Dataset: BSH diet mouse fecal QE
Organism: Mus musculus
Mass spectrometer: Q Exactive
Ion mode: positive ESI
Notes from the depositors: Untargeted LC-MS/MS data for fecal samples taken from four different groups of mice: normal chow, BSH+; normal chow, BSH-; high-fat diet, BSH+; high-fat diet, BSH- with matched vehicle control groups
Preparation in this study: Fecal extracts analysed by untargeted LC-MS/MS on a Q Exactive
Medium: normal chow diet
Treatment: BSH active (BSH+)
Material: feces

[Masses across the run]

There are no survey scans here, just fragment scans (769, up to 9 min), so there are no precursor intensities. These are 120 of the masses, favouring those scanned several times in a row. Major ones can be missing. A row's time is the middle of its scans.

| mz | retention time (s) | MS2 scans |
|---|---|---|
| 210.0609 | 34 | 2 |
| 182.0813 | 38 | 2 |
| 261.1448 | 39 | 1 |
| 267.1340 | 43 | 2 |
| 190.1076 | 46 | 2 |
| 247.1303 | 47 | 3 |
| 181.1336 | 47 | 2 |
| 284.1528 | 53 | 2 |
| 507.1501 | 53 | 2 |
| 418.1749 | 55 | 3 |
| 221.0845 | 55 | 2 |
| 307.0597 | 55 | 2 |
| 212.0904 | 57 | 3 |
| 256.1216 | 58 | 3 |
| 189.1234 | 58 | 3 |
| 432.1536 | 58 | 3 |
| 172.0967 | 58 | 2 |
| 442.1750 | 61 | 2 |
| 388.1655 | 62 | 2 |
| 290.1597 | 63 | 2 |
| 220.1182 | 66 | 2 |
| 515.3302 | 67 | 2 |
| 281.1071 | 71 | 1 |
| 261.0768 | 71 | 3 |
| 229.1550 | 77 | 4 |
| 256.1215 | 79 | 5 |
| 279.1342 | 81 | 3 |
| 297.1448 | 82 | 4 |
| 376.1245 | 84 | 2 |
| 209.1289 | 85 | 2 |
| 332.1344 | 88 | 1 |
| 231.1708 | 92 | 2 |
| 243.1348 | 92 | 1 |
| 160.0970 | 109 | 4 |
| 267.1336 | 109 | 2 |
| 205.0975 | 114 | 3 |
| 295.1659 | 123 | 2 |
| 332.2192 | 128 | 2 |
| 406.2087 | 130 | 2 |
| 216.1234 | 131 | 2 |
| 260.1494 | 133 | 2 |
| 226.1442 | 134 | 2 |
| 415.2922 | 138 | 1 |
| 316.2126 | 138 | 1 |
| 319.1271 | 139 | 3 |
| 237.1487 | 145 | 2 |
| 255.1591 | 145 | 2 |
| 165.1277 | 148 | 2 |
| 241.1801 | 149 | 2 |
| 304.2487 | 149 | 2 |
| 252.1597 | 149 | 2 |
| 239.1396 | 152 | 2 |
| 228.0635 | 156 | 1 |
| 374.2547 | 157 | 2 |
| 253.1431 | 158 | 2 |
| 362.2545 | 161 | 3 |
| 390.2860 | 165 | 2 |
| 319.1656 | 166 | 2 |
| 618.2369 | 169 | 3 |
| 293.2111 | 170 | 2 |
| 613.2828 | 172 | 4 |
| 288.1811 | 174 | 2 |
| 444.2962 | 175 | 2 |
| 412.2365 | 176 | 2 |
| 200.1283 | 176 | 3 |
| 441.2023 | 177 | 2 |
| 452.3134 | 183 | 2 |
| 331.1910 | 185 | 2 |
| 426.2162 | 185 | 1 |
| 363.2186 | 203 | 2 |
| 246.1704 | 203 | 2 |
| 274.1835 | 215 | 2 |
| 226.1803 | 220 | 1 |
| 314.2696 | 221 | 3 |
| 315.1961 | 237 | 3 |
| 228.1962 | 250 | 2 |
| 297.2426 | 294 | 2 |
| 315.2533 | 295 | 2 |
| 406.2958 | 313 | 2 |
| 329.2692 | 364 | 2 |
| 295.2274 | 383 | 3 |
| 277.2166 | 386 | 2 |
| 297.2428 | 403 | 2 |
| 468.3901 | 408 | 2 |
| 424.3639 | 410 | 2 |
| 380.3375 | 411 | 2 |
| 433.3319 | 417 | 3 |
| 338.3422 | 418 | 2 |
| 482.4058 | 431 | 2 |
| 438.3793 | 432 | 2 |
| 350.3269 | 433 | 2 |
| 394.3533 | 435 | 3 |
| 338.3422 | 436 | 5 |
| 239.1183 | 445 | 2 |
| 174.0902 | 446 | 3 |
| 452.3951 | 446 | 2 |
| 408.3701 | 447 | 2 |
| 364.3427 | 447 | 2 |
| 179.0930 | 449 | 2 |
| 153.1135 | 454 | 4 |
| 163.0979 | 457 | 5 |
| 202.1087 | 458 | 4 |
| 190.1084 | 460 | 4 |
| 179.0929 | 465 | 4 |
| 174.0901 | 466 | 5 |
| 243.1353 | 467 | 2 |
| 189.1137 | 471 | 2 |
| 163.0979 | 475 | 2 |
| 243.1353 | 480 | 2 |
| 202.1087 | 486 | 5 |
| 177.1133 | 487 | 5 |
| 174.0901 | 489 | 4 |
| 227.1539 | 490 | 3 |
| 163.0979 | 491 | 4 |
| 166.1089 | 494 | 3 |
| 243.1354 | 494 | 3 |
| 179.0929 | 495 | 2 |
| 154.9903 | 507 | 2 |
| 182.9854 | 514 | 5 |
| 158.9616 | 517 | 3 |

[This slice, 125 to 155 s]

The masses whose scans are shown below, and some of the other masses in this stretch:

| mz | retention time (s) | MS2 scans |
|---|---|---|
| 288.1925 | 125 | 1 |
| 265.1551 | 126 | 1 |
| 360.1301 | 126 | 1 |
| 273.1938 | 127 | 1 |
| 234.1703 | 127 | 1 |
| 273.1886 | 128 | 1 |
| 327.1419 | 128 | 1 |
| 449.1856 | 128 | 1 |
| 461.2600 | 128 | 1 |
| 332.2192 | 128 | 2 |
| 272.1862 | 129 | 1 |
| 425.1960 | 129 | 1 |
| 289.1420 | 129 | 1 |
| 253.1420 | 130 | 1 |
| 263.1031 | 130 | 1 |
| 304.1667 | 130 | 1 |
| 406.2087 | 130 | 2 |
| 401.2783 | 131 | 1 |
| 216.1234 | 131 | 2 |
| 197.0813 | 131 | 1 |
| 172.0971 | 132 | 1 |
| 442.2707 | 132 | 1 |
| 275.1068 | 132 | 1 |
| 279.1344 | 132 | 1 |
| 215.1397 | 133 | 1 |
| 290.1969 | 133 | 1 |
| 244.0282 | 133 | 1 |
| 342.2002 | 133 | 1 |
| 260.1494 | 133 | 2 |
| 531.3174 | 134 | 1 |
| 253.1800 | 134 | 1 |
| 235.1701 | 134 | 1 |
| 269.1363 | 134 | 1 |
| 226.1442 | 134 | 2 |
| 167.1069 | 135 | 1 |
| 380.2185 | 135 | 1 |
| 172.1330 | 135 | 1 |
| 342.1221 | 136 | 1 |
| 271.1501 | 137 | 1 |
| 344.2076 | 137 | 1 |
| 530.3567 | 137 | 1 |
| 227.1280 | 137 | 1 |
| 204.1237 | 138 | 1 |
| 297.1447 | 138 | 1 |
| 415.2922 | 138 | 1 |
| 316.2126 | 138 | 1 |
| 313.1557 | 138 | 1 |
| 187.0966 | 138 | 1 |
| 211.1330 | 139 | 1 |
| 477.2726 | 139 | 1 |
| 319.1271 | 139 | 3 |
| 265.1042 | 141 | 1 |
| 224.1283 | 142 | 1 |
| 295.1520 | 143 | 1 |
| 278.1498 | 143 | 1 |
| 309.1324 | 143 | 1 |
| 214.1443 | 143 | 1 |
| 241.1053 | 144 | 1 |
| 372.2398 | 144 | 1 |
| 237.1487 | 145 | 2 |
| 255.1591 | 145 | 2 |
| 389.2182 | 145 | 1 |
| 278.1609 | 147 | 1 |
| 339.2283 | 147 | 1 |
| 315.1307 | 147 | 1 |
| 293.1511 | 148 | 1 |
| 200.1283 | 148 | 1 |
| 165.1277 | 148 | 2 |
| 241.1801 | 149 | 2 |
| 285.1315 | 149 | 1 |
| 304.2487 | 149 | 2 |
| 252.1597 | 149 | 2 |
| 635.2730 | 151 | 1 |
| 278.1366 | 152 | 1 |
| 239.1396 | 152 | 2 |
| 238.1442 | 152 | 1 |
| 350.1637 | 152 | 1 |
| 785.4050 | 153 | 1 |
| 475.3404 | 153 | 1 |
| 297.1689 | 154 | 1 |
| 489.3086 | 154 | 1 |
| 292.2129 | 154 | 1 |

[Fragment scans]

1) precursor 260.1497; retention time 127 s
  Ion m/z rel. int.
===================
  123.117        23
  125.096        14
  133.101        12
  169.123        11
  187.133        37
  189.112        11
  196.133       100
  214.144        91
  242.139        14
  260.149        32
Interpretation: C12H22NO5+; most likely C12H21NO5 as [M+H]+. No structure assigned.
Fragment ions:
  123.117: C9H15+
  125.096: C8H13O+
  133.101: C10H13+
  169.123: C10H17O2+ (loss of C2H5NO3)
  187.133: C10H19O3+ (loss of C2H3NO2)
  189.112: C9H17O4+ (loss of C3H5NO)
  196.133: C11H18NO2+ (loss of CH2O2 + H2O)
  214.144: C11H20NO3+ (loss of CH2O2)
  242.139: C12H20NO4+ (loss of H2O)
  260.149: precursor
Candidates for C12H21NO5 [M+H]+, with the chance of each:
  0.13 NC(CC(=O)CCCCCCCC(=O)O)C(=O)O (in silico)
  0.87 not listed

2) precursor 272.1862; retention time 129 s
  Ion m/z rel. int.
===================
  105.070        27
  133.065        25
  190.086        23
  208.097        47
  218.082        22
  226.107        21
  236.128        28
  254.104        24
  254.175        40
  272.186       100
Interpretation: Ion formula probably C14H26NO4+.
Fragment ions:
  105.070: C8H9+
  133.065: C9H9O+
  254.175: C14H24NO3+ (loss of H2O)
  272.186: precursor

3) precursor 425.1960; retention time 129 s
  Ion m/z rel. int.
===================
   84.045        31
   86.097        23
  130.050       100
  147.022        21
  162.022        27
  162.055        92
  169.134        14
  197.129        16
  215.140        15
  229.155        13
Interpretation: Tentative formulas, best first: C17H33N2O8S+ 0.12. Small ions: 169.134 C9H17N2O+, 130.050 C5H8NO3+, 86.097 C5H12N+, 84.045 C4H6NO+. Possible markers: 86.097 (leucine or isoleucine immonium), 84.045 (glutamate or glutamine fragment).

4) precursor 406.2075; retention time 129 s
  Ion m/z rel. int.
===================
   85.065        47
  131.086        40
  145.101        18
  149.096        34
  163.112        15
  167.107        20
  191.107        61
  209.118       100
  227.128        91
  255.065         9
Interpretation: Composition C18H32NO9+; not identified further. Class: Fatty Acyls.
Fragment ions:
  85.065: C5H9O+
  131.086: C10H11+
  145.101: C11H13+
  149.096: C10H13O+
  163.112: C11H15O+
  167.107: C10H15O2+
  191.107: C12H15O2+
  209.118: C12H17O3+
  227.128: C12H19O4+

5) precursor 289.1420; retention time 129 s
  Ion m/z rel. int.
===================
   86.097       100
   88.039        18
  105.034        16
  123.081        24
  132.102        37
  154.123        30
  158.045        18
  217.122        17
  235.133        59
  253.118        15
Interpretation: Small ions: 154.123 C9H16NO+, 132.102 C6H14NO2+, 123.081 C8H11O+, 88.039 C3H6NO2+, 86.097 C5H12N+. Possible markers: 86.097 (leucine or isoleucine immonium).

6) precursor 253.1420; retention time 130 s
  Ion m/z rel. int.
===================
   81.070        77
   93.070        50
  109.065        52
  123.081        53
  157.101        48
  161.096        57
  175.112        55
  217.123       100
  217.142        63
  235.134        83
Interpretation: Small ions: 123.081 C8H11O+, 109.065 C7H9O+, 93.070 C7H9+, 81.070 C6H9+.

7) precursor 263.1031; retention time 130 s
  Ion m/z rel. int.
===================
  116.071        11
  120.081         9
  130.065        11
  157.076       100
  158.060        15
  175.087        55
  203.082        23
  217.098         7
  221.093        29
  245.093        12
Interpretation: C13H15N2O4+; most likely C13H14N2O4 as [M+H]+. No structure assigned. Class: Indoles and derivatives.
Fragment ions:
  116.071: C5H10NO2+
  120.081: C8H10N+
  130.065: C9H8N+
  157.076: C10H9N2+
  158.060: C10H8NO+
  175.087: C10H11N2O+ (loss of C3H4O3)
  203.082: C11H11N2O2+ (loss of C2H4O2)
  217.098: C12H13N2O2+ (loss of CH2O2)
  221.093: C11H13N2O3+ (loss of C2H2O)
  245.093: C13H13N2O3+ (loss of H2O)
Candidates for C13H14N2O4 [M+H]+, with the chance of each:
  0.40 CC(=O)N1C(C(=O)O)CC2(O)c3ccccc3NC12
  0.16 2-acetamido-3-(2-oxo-1,3-dihydroindol-3-yl)propanoic acid, CC(=O)NC(CC1C(=O)Nc2ccccc21)C(=O)O
  0.44 not listed

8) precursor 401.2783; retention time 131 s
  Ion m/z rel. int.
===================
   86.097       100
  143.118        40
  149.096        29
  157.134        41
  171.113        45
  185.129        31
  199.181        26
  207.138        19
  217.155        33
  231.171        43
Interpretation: C19H37N4O5+; most likely C19H36N4O5 as [M+H]+. No structure assigned.
Fragment ions:
  86.097: C5H12N+
  143.118: C7H15N2O+
  149.096: C10H13O+
  157.134: C8H17N2O+
  171.113: C8H15N2O2+
  185.129: C9H17N2O2+
  199.181: C11H23N2O+
  207.138: C13H19O2+
  217.155: C10H21N2O3+
  231.171: C11H23N2O3+

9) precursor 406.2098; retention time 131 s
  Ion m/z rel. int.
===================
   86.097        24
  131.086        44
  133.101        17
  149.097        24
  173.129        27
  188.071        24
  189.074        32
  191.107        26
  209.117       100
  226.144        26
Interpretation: Small ions: 173.129 C8H17N2O2+, 149.097 C10H13O+, 133.101 C10H13+, 131.086 C10H11+, 86.097 C5H12N+. Possible markers: 86.097 (leucine or isoleucine immonium).

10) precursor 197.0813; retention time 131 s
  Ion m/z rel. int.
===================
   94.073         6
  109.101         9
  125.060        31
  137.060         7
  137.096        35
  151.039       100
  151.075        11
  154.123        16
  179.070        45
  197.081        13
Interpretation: Tentatively beta-Hydroxypropiovanillone, COc1cc(C(=O)CCO)ccc1O (C10H12O4, [M+H]+). Class: Organooxygen compounds.
Fragment ions:
  109.101: C8H13+ (loss of C2O4)
  125.060: C7H9O2+ (loss of C3H4O2)
  137.060: C8H9O2+ (loss of C2H4O2)
  151.039: C8H7O3+ (loss of C2H6O)
  151.075: C9H11O2+ (loss of CH2O2)
  179.070: C10H11O3+ (loss of H2O)
  197.081: precursor
Candidates for C10H12O4 [M+H]+, with the chance of each:
  0.55 beta-Hydroxypropiovanillone, COc1cc(C(=O)CCO)ccc1O
  0.03 3-hydroxy-1-(3-hydroxy-4-methoxyphenyl)propan-1-one, COc1ccc(C(=O)CCO)cc1O
  0.42 not listed

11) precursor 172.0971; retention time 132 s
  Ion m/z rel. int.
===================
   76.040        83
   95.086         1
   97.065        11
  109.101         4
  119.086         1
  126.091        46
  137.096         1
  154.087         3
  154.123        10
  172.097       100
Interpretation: C8H14NO3+; most likely C8H13NO3 as [M+H]+. No structure assigned. Class: Carboxylic acids and derivatives.
Fragment ions:
  76.040: C2H6NO2+ (loss of C6H8O)
  97.065: C6H9O+ (loss of C2H5NO2)
  126.091: C7H12NO+ (loss of CH2O2)
  172.097: precursor

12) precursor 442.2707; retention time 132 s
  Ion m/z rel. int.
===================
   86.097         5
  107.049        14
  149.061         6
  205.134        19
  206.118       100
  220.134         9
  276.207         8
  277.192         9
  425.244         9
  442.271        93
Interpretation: C25H36N3O4+; most likely C25H35N3O4 as [M+H]+. No structure assigned. Class: Phenols.
Fragment ions:
  86.097: C5H12N+
  107.049: C7H7O+
  149.061: C9H9O2+
  205.134: C12H17N2O+
  206.118: C12H16NO2+
  220.134: C13H18NO2+
  276.207: C16H26N3O+
  277.192: C16H25N2O2+
  425.244: C25H33N2O4+ (loss of NH3)
  442.271: precursor
Candidates for C25H35N3O4 [M+H]+, with the chance of each:
  0.16 NCCCCN(CCCNC(=O)CCc1ccc(O)cc1)C(=O)CCc1ccc(O)cc1 (in silico)
  0.06 O=C(CCc1ccc(O)cc1)NCCCCNCCCNC(=O)CCc1ccc(O)cc1 (in silico)
  0.78 not listed

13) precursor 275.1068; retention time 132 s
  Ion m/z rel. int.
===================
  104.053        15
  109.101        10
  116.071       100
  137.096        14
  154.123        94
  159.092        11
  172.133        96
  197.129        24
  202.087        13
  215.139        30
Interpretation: Tentative formulas, best first: C11H19N2O4S+ 0.75. If right, neutral C11H18N2O4S, [M+H]+. Under C11H19N2O4S+: fragments: 215.139 C10H19N2O3+, 197.129 C10H17N2O2+, 172.133 C9H18NO2+, 159.092 C10H11N2+, 154.123 C9H16NO+, 137.096 C9H13O+, 116.071 C5H10NO2+, 109.101 C8H13+, 104.053 C4H10NS+.

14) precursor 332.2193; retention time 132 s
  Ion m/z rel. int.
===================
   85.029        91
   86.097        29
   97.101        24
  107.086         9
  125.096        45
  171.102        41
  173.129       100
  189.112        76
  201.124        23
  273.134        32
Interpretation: Ion formula probably C15H30N3O5+. A better scan would help confirm this.
Fragment ions:
  85.029: C4H5O2+
  86.097: C5H12N+
  97.101: C7H13+
  107.086: C8H11+
  125.096: C8H13O+
  171.102: C9H15O3+
  173.129: C8H17N2O2+
  189.112: C9H17O4+
  201.124: C9H17N2O3+
Candidates for C15H29N3O5 [M+H]+, with the chance of each:
  0.10 Ser-Ile-Ile, CCC(C)C(NC(=O)C(NC(=O)C(N)CO)C(C)CC)C(=O)O
  0.07 Ser-Ile-Leu, CCC(C)C(NC(=O)C(N)CO)C(=O)NC(CC(C)C)C(=O)O
  0.03 Ser-Leu-Leu, CC(C)CC(NC(=O)C(CC(C)C)NC(=O)C(N)CO)C(=O)O
  0.80 not listed

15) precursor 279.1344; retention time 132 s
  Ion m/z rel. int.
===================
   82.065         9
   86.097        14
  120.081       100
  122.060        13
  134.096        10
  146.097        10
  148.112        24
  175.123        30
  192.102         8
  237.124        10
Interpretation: Ion formula probably C14H19N2O4+.
Fragment ions:
  82.065: C5H8N+
  86.097: C5H12N+
  120.081: C8H10N+
  122.060: C7H8NO+
  134.096: C9H12N+
  146.097: C10H12N+
  148.112: C10H14N+
  175.123: C11H15N2+
  192.102: C11H14NO2+ (loss of C3H5NO2)
  237.124: C12H17N2O3+ (loss of C2H2O)

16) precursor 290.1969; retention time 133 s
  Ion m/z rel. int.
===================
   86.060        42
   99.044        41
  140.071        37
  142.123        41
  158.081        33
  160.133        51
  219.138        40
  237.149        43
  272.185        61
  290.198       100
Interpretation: Ion formula probably C14H28NO5+.
Fragment ions:
  86.060: C4H8NO+
  99.044: C5H7O2+
  140.071: C7H10NO2+
  142.123: C8H16NO+
  158.081: C7H12NO3+
  160.133: C8H18NO2+
  219.138: C14H19O2+
  237.149: C14H21O3+ (loss of 2 H2O + NH3)
  272.185: C14H26NO4+ (loss of H2O)
  290.198: precursor

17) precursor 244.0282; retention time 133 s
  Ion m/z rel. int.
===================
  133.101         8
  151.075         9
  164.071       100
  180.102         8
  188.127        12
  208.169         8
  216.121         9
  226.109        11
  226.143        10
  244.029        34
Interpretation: Tentative formulas, best first: C9H10NO5S+ 0.12. Neutral losses: SO3 to 164.071.

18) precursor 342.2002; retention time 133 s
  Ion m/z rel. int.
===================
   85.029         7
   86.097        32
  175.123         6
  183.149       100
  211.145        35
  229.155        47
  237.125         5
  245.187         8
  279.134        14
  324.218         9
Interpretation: Ion formula probably C11H28N5O7+. May be an in-source fragment.
Fragment ions:
  85.029: C4H5O2+
  86.097: C5H12N+
  183.149: C10H19N2O+

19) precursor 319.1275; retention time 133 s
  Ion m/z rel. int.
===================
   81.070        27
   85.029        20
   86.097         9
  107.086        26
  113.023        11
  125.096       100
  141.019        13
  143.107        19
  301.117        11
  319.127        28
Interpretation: Ion formula probably C14H20N2NaO5+. This ion alone may not settle the call.
Fragment ions:
  81.070: C6H9+
  85.029: C4H5O2+
  86.097: C5H12N+
  107.086: C8H11+
  113.023: C5H5O3+
  125.096: C8H13O+
  141.019: C6H5O4+
  143.107: C8H15O2+
  301.117: C14H18N2NaO4+ (loss of H2O)
  319.127: precursor

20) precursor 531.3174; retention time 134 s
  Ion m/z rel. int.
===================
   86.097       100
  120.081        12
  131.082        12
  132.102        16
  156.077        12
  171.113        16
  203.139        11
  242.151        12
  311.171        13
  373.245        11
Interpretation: Ion formula probably C28H43N4O6+.
Fragment ions:
  86.097: C5H12N+
  120.081: C8H10N+
  131.082: C5H11N2O2+
  132.102: C6H14NO2+
  156.077: C6H10N3O2+
  171.113: C8H15N2O2+
  203.139: C9H19N2O3+
  242.151: C11H20N3O3+
  311.171: C14H23N4O4+
  373.245: C17H33N4O5+

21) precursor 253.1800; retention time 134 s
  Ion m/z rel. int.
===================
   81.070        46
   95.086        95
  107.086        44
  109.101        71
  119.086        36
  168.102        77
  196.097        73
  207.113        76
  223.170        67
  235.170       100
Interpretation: C15H25O3+; most likely C15H24O3 as [M+H]+. No structure assigned.
Fragment ions:
  81.070: C6H9+
  95.086: C7H11+
  107.086: C8H11+
  109.101: C8H13+
  119.086: C9H11+
  223.170: C14H23O2+ (loss of CH2O)
  235.170: C15H23O2+ (loss of H2O)

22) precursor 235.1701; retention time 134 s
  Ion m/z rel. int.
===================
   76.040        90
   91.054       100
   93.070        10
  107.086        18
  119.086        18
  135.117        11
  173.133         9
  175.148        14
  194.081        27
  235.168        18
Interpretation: Elutes with scan 21, and together they fit one molecule, C15H24O3, as [M+H]+ there and [M+H-H2O]+ here. So this ion is probably C15H23O2+.
Fragment ions:
  91.054: C7H7+
  93.070: C7H9+
  107.086: C8H11+
  119.086: C9H11+
  135.117: C10H15+
  173.133: C13H17+ (loss of C2H6O2)
  175.148: C13H19+ (loss of C2H4O2)
  235.168: precursor
Candidates for C15H22O2 [M+H]+, with the chance of each:
  0.07 9-phenyl nonanoic acid, O=C(O)CCCCCCCCc1ccccc1
  0.93 not listed

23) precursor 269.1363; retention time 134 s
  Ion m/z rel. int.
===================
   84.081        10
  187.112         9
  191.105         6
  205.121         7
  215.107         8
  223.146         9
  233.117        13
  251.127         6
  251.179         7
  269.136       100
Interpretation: Neutral losses: CH2O2 + H2O to 205.121. Small ions: 84.081 C5H10N+. Possible markers: 84.081 (lysine or pipecolate immonium).

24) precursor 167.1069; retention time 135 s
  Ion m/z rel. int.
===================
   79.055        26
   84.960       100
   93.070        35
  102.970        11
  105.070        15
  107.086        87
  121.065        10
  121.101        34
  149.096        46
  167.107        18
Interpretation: Composition C10H15O2+; not identified further. May be an in-source fragment.
Fragment ions:
  79.055: C6H7+ (loss of C4H8O2)
  93.070: C7H9+ (loss of C3H6O2)
  105.070: C8H9+ (loss of C2H6O2)
  107.086: C8H11+ (loss of C2H4O2)
  121.065: C8H9O+ (loss of C2H6O)
  121.101: C9H13+ (loss of CH2O2)
  149.096: C10H13O+ (loss of H2O)
  167.107: precursor

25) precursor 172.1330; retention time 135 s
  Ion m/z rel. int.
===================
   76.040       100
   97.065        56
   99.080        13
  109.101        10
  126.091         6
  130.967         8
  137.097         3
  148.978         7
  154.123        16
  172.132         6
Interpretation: Ion formula probably C9H18NO2+.
Fragment ions:
  76.040: C2H6NO2+ (loss of C7H12)
  97.065: C6H9O+ (loss of C3H9NO)
  99.080: C6H11O+ (loss of C3H7NO)
  109.101: C8H13+ (loss of CH5NO2)
  126.091: C7H12NO+ (loss of C2H6O)
  154.123: C9H16NO+ (loss of H2O)
  172.132: precursor

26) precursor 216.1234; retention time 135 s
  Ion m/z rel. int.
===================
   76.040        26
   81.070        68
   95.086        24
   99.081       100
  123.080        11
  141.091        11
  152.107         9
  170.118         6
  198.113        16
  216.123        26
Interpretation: C10H18NO4+; most likely C10H17NO4 as [M+H]+. No structure assigned. Class: Carboxylic acids and derivatives.
Fragment ions:
  76.040: C2H6NO2+
  81.070: C6H9+
  95.086: C7H11+
  99.081: C6H11O+
  123.080: C8H11O+ (loss of C2H7NO3)
  141.091: C8H13O2+ (loss of C2H5NO2)
  152.107: C9H14NO+ (loss of CH2O2 + H2O)
  170.118: C9H16NO2+ (loss of CH2O2)
  198.113: C10H16NO3+ (loss of H2O)
  216.123: precursor
Candidates for C10H17NO4 [M+H]+, with the chance of each:
  0.15 CC1CCCC(CC(=O)NCC(=O)O)O1 (in silico)
  0.85 not listed

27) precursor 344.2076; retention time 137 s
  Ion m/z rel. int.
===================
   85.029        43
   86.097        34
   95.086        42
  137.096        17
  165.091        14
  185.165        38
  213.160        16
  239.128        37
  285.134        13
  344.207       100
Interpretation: [M+H]+ of CAR 10:2;O2, C17H29NO6 (rule-based lipid annotation).
Fragment ions:
  85.029: C4H5O2+
  86.097: C5H12N+
  95.086: C7H11+
  137.096: C9H13O+
  165.091: C10H13O2+
  239.128: C13H19O4+
  285.134: C14H21O6+ (loss of C3H9N)
  344.207: precursor

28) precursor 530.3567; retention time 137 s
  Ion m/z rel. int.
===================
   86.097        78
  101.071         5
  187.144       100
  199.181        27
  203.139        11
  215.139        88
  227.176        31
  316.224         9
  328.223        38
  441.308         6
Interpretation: C25H48N5O7+; most likely C25H47N5O7 as [M+H]+. No structure assigned. Class: Carboxylic acids and derivatives.
Fragment ions:
  86.097: C5H12N+
  101.071: C4H9N2O+
  187.144: C9H19N2O2+
  199.181: C11H23N2O+
  203.139: C9H19N2O3+
  215.139: C10H19N2O3+
  227.176: C12H23N2O2+
  316.224: C15H30N3O4+
  328.223: C16H30N3O4+
  441.308: C22H41N4O5+ (loss of C3H7NO2)

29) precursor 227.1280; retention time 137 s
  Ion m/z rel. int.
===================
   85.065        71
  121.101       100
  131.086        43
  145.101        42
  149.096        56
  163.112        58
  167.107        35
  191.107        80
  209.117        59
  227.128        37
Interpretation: Formula C12H18O4, ion [M+H]+. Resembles 12-hydroxyjasmonic acid (O=C(O)CC1CCC(=O)C1CC=CCCO) but not peak for peak; possibly an isomer. Compound class: Lipids and lipid-like molecules > Fatty Acyls.
Fragment ions:
  85.065: C5H9O+
  121.101: C9H13+
  131.086: C10H11+
  145.101: C11H13+
  149.096: C10H13O+ (loss of C2H6O3)
  163.112: C11H15O+ (loss of CH2O2 + H2O)
  167.107: C10H15O2+ (loss of C2H4O2)
  191.107: C12H15O2+ (loss of 2 H2O)
  209.117: C12H17O3+ (loss of H2O)
  227.128: precursor

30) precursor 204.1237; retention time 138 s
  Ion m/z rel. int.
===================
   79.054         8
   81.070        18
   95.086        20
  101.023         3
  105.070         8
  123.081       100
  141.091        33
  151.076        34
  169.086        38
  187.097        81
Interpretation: Composition C9H18NO4+; not identified further.
Fragment ions:
  79.054: C6H7+
  81.070: C6H9+
  95.086: C7H11+
  105.070: C8H9+
  123.081: C8H11O+
  141.091: C8H13O2+ (loss of CH5NO2)
  151.076: C9H11O2+ (loss of 2 H2O + NH3)
  169.086: C9H13O3+ (loss of H2O + NH3)
  187.097: C9H15O4+ (loss of NH3)

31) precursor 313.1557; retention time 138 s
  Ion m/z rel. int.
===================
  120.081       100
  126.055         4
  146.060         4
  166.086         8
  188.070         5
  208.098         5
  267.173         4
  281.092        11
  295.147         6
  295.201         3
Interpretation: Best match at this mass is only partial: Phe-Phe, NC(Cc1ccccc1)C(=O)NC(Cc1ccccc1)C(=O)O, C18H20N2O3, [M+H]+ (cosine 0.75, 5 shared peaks). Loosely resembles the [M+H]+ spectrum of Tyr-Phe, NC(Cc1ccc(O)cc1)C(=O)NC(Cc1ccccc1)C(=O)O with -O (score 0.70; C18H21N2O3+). Tentative formulas, best first: C18H21N2O3+ 0.75. If right, neutral C18H20N2O3, [M+H]+. Under C18H21N2O3+: fragments: 208.098 C11H14NO3+, 188.070 C11H10NO2+, 166.086 C9H12NO2+, 146.060 C9H8NO+, 126.055 C6H8NO2+, 120.081 C8H10N+.

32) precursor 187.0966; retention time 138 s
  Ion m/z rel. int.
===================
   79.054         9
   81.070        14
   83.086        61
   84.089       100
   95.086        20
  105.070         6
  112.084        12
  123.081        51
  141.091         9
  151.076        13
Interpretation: C9H15O4+; most likely C9H14O4 as [M+H]+. No structure assigned.
Fragment ions:
  79.054: C6H7+
  81.070: C6H9+
  83.086: C6H11+
  95.086: C7H11+ (loss of C2H4O4)
  105.070: C8H9+
  123.081: C8H11O+ (loss of CH2O2 + H2O)
  141.091: C8H13O2+ (loss of CH2O2)
  151.076: C9H11O2+ (loss of 2 H2O)

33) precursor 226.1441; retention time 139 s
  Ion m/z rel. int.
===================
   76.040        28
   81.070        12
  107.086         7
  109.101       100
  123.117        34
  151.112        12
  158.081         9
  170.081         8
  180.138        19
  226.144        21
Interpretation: Composition C12H20NO3+; not identified further. Class: Carboxylic acids and derivatives.
Fragment ions:
  76.040: C2H6NO2+
  81.070: C6H9+
  107.086: C8H11+
  109.101: C8H13+
  123.117: C9H15+
  151.112: C10H15O+ (loss of C2H5NO2)
  158.081: C7H12NO3+ (loss of C5H8)
  170.081: C8H12NO3+ (loss of C4H8)
  180.138: C11H18NO+ (loss of CH2O2)
  226.144: precursor

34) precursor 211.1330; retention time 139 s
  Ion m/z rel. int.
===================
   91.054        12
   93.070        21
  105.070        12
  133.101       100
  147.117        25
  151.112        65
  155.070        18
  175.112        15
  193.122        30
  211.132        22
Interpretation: C12H18O3, seen as [M+H]+. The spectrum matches Jasmonic acid, CCC=CCC1C(=O)CCC1CC(=O)O (MSI level 2). Isomers are not excluded. Class: Fatty Acyls.
Fragment ions:
  91.054: C7H7+
  93.070: C7H9+
  105.070: C8H9+
  133.101: C10H13+ (loss of C2H6O3)
  147.117: C11H15+ (loss of CH2O2 + H2O)
  151.112: C10H15O+ (piece *C1CCC(=O)C1CC=CCC)
  155.070: C8H11O3+ (piece *CC1C(=O)CCC1CC(=O)O)
  175.112: C12H15O+ (loss of 2 H2O)
  193.122: C12H17O2+ (loss of H2O)
  211.132: precursor

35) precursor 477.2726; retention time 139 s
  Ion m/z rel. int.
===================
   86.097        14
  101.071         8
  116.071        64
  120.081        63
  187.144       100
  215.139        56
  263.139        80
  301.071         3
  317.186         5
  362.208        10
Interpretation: C24H37N4O6+; most likely C24H36N4O6 as [M+H]+. No structure assigned. Class: Polypeptides.
Fragment ions:
  86.097: C5H12N+
  101.071: C4H9N2O+
  116.071: C5H10NO2+
  120.081: C8H10N+
  187.144: C9H19N2O2+
  215.139: C10H19N2O3+
  263.139: C14H19N2O3+
  317.186: C18H25N2O3+
  362.208: C19H28N3O4+
Candidates for C24H36N4O6 [M+H]+, with the chance of each:
  0.13 CCC(C)C(NC(=O)C(N)C(C)O)C(=O)NC(Cc1ccccc1)C(=O)N1CCCC1C(=O)O (in silico)
  0.08 CC(C)CC(NC(=O)C(N)C(C)O)C(=O)NC(Cc1ccccc1)C(=O)N1CCCC1C(=O)O (in silico)
  0.79 not listed

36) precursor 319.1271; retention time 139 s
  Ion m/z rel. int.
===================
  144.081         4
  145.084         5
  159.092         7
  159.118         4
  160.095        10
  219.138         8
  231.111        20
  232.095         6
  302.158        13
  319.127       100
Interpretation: C14H20N2NaO5+; most likely C14H20N2O5 as [M+Na]+. No structure assigned. Class: Carboxylic acids and derivatives. This ion alone may not settle the call.
Fragment ions:
  144.081: C10H10N+
  159.092: C10H11N2+
  159.118: C12H15+
  231.111: C11H16N2NaO2+ (loss of C3H4O3)
  232.095: C11H15NNaO3+ (loss of C3H5NO2)
  319.127: precursor

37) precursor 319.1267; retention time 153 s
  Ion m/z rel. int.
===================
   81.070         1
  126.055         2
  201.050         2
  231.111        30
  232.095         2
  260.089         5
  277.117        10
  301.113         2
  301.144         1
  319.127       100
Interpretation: Ion formula probably C14H20N2NaO5+.
Fragment ions:
  81.070: C6H9+
  126.055: C6H8NO2+
  201.050: C7H9N2O5+
  231.111: C11H16N2NaO2+ (loss of C3H4O3)
  232.095: C11H15NNaO3+ (loss of C3H5NO2)
  260.089: C12H15NNaO4+ (loss of C2H5NO)
  277.117: C12H18N2NaO4+ (loss of C2H2O)
  319.127: precursor

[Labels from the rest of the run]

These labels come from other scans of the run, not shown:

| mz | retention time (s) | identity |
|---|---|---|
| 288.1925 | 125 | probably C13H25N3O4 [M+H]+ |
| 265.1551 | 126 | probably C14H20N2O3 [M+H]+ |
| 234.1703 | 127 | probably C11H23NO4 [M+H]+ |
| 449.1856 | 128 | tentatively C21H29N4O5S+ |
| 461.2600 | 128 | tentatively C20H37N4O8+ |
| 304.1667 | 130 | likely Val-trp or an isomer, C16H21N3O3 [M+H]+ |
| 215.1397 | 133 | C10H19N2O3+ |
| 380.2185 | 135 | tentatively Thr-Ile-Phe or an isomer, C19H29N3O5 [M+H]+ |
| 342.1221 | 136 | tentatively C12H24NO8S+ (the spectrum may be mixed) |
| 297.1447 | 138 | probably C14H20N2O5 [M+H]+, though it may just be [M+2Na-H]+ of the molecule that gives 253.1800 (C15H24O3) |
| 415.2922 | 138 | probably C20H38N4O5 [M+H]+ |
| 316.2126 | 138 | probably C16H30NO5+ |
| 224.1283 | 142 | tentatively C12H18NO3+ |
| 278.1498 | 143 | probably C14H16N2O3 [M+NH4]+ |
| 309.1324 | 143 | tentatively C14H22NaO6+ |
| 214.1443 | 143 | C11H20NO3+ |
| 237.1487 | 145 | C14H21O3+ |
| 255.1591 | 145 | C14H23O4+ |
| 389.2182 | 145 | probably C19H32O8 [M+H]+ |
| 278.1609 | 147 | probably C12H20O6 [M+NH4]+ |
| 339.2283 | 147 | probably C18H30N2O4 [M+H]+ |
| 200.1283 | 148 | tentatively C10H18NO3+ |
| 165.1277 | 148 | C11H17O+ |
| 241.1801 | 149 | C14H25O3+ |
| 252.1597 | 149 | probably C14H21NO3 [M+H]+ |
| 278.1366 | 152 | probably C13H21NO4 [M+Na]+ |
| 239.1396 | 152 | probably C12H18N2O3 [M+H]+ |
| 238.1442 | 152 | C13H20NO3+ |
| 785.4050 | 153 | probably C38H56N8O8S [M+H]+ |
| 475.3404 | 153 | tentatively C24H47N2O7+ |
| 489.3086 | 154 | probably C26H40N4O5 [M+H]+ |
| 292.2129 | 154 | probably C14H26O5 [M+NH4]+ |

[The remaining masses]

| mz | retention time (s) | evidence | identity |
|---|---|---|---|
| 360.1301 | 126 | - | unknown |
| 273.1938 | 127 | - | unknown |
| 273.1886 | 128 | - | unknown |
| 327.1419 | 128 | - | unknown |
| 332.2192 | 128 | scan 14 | tentatively C15H30N3O5+ |
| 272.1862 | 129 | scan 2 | tentatively C14H26NO4+ |
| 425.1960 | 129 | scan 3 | unknown |
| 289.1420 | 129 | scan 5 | unknown |
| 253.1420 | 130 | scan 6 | unknown |
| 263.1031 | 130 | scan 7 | probably C13H14N2O4 [M+H]+ |
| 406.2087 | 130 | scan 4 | C18H32NO9+ |
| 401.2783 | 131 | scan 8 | probably C19H36N4O5 [M+H]+ |
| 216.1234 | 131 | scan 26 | probably C10H17NO4 [M+H]+ |
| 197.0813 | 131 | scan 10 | tentatively beta-Hydroxypropiovanillone, C10H12O4 [M+H]+ |
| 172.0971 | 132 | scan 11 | probably C8H13NO3 [M+H]+ |
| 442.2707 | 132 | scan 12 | probably C25H35N3O4 [M+H]+ |
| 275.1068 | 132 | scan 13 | unknown |
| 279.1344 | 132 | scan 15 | tentatively C14H19N2O4+ |
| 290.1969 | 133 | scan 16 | tentatively C14H28NO5+ |
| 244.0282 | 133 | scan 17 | unknown |
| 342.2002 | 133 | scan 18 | tentatively C11H28N5O7+ |
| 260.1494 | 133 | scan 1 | probably C12H21NO5 [M+H]+ |
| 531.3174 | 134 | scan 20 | tentatively C28H43N4O6+ |
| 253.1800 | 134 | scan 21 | probably C15H24O3 [M+H]+ |
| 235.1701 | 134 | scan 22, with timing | probably [M+H-H2O]+ of the molecule that gives 253.1800 (C15H24O3) |
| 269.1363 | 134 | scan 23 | unknown |
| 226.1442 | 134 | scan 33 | C12H20NO3+ |
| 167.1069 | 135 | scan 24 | C10H15O2+ |
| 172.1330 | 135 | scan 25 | tentatively C9H18NO2+ |
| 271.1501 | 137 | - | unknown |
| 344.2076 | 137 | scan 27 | CAR 10:2;O2, C17H29NO6 [M+H]+ |
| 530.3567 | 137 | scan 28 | probably C25H47N5O7 [M+H]+ |
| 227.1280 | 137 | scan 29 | tentatively 12-hydroxyjasmonic acid or an isomer, C12H18O4 [M+H]+ |
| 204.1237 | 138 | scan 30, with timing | probably [M+NH4]+ of the molecule that gives 187.0966 (C9H14O4) |
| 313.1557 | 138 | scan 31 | unknown |
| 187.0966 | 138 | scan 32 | probably C9H14O4 [M+H]+ |
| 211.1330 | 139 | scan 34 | putatively Jasmonic acid, C12H18O3 [M+H]+ |
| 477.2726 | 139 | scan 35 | probably C24H36N4O6 [M+H]+ |
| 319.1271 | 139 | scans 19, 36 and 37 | probably C14H20N2O5 [M+Na]+ |
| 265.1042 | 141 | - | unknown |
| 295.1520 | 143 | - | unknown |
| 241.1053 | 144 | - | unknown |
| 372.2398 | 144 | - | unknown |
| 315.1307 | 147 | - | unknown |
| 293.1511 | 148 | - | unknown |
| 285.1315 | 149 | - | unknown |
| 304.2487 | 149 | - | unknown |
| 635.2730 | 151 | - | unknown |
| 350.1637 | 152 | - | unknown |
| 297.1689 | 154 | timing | probably [M+Na]+ of the molecule that gives 292.2129 (C14H26O5) |

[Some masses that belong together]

- At 134 s, 2 masses probably come from one molecule, C15H24O3: 253.1800 [M+H]+ and 235.1701 [M+H-H2O]+.
- At 138 s, 2 masses probably come from one molecule, C9H14O4: 187.0966 [M+H]+ and 204.1237 [M+NH4]+.
- At 154 s, 2 masses probably come from one molecule, C14H26O5: 292.2129 [M+NH4]+ and 297.1689 [M+Na]+.